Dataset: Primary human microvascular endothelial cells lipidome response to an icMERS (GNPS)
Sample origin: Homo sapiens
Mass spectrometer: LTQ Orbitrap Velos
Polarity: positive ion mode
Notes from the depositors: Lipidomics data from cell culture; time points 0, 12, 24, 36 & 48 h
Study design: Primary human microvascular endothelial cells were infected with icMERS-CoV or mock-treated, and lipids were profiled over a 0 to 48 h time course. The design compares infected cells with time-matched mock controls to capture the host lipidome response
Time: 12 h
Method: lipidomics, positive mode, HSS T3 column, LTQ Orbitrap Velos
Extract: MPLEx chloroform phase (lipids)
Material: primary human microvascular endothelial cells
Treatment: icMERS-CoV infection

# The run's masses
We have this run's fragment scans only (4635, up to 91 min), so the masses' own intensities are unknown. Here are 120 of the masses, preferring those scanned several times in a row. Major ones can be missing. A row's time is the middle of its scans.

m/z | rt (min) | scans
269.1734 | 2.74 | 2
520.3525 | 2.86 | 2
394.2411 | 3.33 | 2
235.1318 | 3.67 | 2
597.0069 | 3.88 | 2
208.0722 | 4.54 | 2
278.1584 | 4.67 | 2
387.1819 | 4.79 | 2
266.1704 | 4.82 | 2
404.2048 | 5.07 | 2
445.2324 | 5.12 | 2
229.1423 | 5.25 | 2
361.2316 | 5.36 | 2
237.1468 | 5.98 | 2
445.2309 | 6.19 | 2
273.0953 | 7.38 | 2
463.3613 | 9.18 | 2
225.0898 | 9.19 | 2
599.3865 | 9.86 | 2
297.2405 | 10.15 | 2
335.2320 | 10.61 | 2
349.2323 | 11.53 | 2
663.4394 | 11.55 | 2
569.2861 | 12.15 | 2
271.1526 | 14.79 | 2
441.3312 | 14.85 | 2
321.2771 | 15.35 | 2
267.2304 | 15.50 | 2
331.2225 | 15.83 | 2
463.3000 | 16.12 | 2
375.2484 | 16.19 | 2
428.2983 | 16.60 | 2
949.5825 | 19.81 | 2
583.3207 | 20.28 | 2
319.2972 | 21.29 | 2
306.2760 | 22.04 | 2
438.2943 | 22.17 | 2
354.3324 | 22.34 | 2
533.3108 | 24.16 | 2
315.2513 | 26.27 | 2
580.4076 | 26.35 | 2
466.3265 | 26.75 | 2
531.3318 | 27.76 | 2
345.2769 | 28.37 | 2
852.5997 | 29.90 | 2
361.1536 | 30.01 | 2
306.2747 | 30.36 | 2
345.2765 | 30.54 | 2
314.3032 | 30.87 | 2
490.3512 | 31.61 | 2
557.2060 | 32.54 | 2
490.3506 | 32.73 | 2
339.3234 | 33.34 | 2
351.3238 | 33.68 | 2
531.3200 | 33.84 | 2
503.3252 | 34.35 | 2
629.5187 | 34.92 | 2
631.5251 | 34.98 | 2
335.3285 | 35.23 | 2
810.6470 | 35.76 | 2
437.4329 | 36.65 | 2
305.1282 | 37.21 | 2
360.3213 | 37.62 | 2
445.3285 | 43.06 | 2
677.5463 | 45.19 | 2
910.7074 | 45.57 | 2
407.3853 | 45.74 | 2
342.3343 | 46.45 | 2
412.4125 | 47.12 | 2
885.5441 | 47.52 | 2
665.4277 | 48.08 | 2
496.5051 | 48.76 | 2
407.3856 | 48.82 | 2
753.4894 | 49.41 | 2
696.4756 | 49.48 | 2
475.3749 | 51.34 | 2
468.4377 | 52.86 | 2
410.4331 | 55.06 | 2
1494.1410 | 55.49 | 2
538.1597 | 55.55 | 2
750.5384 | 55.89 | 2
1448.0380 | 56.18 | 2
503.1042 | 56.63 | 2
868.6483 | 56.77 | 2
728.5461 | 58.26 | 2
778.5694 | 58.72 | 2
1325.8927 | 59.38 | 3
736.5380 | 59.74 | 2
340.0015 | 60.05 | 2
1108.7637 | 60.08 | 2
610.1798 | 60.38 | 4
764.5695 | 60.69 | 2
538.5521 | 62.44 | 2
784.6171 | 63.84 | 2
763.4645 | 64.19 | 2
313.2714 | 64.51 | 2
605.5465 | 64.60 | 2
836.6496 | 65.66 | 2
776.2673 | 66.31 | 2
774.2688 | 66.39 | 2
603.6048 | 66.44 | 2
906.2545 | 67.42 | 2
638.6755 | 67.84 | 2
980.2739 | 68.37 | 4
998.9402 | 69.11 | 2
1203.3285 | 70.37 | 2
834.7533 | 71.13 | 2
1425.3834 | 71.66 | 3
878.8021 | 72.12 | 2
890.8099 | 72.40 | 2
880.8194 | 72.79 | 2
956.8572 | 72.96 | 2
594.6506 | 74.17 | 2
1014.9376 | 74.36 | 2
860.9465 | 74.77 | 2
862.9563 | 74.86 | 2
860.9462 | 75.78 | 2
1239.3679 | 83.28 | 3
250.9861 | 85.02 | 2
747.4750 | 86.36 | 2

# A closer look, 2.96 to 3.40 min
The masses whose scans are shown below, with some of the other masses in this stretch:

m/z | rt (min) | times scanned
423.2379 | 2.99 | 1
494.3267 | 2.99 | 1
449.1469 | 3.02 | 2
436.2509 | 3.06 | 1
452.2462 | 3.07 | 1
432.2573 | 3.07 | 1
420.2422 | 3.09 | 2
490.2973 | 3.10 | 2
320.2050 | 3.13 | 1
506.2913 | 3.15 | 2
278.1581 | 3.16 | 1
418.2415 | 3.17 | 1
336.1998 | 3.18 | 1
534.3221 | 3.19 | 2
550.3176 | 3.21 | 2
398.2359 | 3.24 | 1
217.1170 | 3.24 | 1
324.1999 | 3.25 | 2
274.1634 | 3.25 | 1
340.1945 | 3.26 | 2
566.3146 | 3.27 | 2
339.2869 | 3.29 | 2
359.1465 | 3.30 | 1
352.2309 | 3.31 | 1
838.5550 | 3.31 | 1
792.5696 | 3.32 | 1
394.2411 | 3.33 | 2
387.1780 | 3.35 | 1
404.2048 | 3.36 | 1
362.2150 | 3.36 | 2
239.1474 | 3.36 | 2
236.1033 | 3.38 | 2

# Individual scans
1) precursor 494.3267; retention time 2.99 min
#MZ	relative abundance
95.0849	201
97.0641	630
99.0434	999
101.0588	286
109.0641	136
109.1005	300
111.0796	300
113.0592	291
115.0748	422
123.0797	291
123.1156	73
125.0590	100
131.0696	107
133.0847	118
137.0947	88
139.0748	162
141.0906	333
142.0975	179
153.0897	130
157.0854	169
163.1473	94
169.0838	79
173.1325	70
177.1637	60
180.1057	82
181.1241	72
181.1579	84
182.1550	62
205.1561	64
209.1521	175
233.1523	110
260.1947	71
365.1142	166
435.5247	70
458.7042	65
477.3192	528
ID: Fragments with one fitting formula: 163.1473 C12H19+, 157.0854 C8H13O3+, 141.0906 C8H13O2+, 131.0696 C6H11O3+, 125.0590 C7H9O2+, 123.1156 C9H15+, 123.0797 C8H11O+, 115.0748 C6H11O2+, 113.0592 C6H9O2+, 109.1005 C8H13+, 109.0641 C7H9O+, 99.0434 C5H7O2+, 97.0641 C6H9O+, 95.0849 C7H11+. Formula: undetermined. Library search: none.

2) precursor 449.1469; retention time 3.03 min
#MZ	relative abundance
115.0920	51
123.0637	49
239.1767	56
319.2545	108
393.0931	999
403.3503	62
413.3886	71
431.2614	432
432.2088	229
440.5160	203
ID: Tentative composition C19H31O8P2+. A better scan would help confirm this. Much of the strong signal is not assigned to this ion.

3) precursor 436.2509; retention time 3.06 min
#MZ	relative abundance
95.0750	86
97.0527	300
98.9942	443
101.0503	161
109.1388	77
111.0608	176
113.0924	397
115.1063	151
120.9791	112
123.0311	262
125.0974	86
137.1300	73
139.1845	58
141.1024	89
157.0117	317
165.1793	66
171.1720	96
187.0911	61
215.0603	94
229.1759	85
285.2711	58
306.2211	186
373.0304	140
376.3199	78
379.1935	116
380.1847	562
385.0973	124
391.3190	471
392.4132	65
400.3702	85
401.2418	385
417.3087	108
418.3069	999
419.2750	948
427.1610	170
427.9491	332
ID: Tentative composition C20H38NO9+. A better scan would help confirm this. Much of the strong signal is not assigned to this ion.

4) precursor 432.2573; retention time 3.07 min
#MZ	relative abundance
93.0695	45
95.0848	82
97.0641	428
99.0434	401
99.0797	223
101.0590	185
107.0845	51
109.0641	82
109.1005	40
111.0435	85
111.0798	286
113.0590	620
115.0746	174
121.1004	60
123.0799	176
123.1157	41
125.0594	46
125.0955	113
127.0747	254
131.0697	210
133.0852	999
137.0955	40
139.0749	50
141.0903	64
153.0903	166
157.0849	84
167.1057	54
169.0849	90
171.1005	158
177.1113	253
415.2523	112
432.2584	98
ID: Ranked ion formulas (unconfirmed): C21H38NO8+, score 0.74. Top candidate: [M+NH4]+ of C21H34O8. Under C21H38NO8+: peaks explained: 177.1113 C8H17O4+, 171.1005 C9H15O3+, 169.0849 C9H13O3+, 167.1057 C10H15O2+, 157.0849 C8H13O3+, 153.0903 C9H13O2+, 141.0903 C8H13O2+, 139.0749 C8H11O2+, 137.0955 C9H13O+, 133.0852 C6H13O3+, 131.0697 C6H11O3+, 127.0747 C7H11O2+, 125.0955 C8H13O+, 125.0594 C7H9O2+, 123.1157 C9H15+, 123.0799 C8H11O+, 121.1004 C9H13+, 115.0746 C6H11O2+, 113.0590 C6H9O2+, 111.0798 C7H11O+, 111.0435 C6H7O2+, 109.1005 C8H13+, 109.0641 C7H9O+, 107.0845 C8H11+, 101.0590 C5H9O2+, 99.0797 C6H11O+, 99.0434 C5H7O2+, 97.0641 C6H9O+, 95.0848 C7H11+, 93.0695 C7H9+. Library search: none.

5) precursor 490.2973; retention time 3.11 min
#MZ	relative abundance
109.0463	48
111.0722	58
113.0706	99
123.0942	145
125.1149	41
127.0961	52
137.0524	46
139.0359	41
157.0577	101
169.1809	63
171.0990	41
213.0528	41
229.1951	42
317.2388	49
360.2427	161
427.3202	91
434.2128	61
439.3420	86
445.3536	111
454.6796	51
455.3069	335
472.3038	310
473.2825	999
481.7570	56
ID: Tentative composition C24H44NO9+. A better scan would help confirm this. Much of the strong signal is not assigned to this ion.

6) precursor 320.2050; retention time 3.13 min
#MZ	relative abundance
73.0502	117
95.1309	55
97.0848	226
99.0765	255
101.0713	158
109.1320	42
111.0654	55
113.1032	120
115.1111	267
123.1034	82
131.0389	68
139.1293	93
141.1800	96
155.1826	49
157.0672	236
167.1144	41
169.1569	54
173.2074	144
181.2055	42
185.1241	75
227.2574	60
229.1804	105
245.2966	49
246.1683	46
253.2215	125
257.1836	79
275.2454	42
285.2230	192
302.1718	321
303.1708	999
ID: The ion is C15H30NO6+. A better scan would help confirm this. Much of the strong signal is not assigned to this ion.

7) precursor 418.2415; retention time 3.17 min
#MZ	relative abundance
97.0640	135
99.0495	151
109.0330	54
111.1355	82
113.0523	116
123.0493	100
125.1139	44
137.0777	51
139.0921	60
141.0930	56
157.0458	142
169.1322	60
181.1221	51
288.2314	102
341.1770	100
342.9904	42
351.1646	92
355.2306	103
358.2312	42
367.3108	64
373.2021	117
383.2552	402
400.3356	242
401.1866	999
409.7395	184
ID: The ion is C20H36NO8+. A better scan would help confirm this. Much of the strong signal is not assigned to this ion.

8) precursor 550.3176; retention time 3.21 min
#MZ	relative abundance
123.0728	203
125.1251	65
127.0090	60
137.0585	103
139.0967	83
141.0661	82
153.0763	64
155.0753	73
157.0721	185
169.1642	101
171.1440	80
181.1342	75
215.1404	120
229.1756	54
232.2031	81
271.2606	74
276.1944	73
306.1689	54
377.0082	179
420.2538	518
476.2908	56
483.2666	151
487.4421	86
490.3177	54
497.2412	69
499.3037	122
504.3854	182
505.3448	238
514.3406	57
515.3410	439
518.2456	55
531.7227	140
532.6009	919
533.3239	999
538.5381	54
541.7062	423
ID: Fragments with one fitting formula: 153.0763 C6H9N4O+, 139.0967 C6H11N4+. Formula: undetermined. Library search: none.

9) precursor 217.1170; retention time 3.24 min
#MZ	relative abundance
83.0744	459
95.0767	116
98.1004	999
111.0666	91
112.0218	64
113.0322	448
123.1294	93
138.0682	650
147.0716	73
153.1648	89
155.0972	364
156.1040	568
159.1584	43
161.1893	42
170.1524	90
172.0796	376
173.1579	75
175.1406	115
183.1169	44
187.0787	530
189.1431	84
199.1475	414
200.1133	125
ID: Tentative composition C9H17N2O4+. A better scan would help confirm this. Much of the strong signal is not assigned to this ion.

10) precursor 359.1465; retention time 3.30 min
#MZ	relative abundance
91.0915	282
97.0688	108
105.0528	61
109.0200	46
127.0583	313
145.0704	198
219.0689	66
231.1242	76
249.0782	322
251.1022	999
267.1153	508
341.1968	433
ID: The ion is C20H23O6+. A better scan would help confirm this. Much of the strong signal is not assigned to this ion.

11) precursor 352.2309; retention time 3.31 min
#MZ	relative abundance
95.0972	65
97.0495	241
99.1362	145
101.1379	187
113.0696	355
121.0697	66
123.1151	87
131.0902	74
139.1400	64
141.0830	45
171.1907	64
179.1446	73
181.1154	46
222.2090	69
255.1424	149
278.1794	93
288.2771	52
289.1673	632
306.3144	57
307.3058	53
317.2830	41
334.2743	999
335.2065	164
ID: The ion is C16H34NO7+. A better scan would help confirm this.

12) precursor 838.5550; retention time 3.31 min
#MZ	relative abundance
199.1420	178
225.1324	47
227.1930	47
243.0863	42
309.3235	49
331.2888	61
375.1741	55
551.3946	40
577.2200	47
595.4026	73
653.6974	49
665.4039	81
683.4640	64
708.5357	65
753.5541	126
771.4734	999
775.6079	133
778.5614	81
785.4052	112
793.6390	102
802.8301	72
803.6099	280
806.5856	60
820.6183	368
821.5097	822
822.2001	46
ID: Tentative composition C46H81NO10P+. A better scan would help confirm this. Much of the strong signal is not assigned to this ion.

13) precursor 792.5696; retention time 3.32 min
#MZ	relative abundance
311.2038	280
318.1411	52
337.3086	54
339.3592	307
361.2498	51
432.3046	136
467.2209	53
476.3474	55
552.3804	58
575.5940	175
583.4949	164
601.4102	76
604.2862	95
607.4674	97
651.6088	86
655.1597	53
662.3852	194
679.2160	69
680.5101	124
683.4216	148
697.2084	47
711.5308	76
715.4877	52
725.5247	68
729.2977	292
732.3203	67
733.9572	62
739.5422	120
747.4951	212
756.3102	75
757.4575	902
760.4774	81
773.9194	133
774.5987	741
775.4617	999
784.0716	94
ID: Tentative composition C42H83NO10P+. Much of the strong signal is not assigned to this ion.

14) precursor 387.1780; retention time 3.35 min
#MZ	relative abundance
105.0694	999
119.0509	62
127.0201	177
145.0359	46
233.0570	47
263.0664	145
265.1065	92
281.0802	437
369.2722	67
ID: [M+H]+ of C22H26O6; a weak lead is Cc1ccc(C2OC3COC(c4ccc(C)cc4)OC3C(C(O)CO)O2)cc1 or something close to it.
Assigned peaks:
m/z 105.0694 C8H9+
m/z 265.1065 C14H17O5+
Possible structures for C22H26O6 [M+H]+ (probability):
Cc1ccc(C2OC3COC(c4ccc(C)cc4)OC3C(C(O)CO)O2)cc1 26%
other 74%

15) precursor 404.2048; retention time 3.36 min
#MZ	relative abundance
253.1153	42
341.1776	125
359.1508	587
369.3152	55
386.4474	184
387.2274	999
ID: Tentative composition C22H30NO6+. Another ion of the same compound would help confirm this. Much of the strong signal is not assigned to this ion.

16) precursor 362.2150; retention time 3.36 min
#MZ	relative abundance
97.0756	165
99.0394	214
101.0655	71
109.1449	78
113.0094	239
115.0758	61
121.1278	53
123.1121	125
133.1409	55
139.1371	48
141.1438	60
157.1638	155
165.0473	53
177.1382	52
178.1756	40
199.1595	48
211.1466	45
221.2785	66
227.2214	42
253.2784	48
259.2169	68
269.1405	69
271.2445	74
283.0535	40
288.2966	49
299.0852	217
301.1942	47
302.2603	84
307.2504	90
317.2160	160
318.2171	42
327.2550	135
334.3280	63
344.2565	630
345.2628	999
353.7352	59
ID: Tentative composition C17H32NO7+. A better scan would help confirm this. Much of the strong signal is not assigned to this ion.

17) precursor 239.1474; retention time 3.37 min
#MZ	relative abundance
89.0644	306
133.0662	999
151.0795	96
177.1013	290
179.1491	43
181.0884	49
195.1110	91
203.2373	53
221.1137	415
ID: The ion is C10H23O6+. A better scan would help confirm this. Much of the strong signal is not assigned to this ion.

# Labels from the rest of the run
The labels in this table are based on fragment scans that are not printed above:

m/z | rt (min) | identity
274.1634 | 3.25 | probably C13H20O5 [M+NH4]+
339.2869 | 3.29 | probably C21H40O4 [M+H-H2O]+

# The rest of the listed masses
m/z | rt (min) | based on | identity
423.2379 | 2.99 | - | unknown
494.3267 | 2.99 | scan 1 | unknown
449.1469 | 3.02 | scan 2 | tentatively C19H31O8P2+ (the spectrum may be mixed)
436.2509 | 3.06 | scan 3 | tentatively C20H38NO9+ (the spectrum may be mixed)
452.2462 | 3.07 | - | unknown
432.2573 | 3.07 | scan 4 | unknown
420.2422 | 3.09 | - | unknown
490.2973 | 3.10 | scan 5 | tentatively C24H44NO9+ (the spectrum may be mixed)
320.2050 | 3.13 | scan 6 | probably C15H30NO6+ (the spectrum may be mixed)
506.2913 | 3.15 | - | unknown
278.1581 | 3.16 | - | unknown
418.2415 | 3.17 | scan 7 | probably C20H36NO8+ (the spectrum may be mixed)
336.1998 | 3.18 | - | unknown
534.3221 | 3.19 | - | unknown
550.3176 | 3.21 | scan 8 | unknown
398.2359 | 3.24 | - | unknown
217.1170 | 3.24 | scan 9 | tentatively C9H17N2O4+ (the spectrum may be mixed)
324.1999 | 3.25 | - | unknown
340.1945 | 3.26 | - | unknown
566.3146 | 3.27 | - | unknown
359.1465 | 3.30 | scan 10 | probably C20H23O6+ (the spectrum may be mixed)
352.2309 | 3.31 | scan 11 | probably C16H34NO7+
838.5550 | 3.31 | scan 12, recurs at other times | tentatively C46H81NO10P+ (the spectrum may be mixed) (perhaps background, or a peak's tail)
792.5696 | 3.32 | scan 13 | tentatively C42H83NO10P+ (the spectrum may be mixed)
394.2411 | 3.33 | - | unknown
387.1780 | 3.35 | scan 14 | tentatively Cc1ccc(C2OC3COC(c4ccc(C)cc4)OC3C(C(O)CO)O2)cc1 or an isomer, C22H26O6 [M+H]+
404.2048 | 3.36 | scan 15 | tentatively C22H30NO6+ (the spectrum may be mixed)
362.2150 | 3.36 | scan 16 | tentatively C17H32NO7+ (the spectrum may be mixed)
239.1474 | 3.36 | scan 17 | probably C10H23O6+ (the spectrum may be mixed)
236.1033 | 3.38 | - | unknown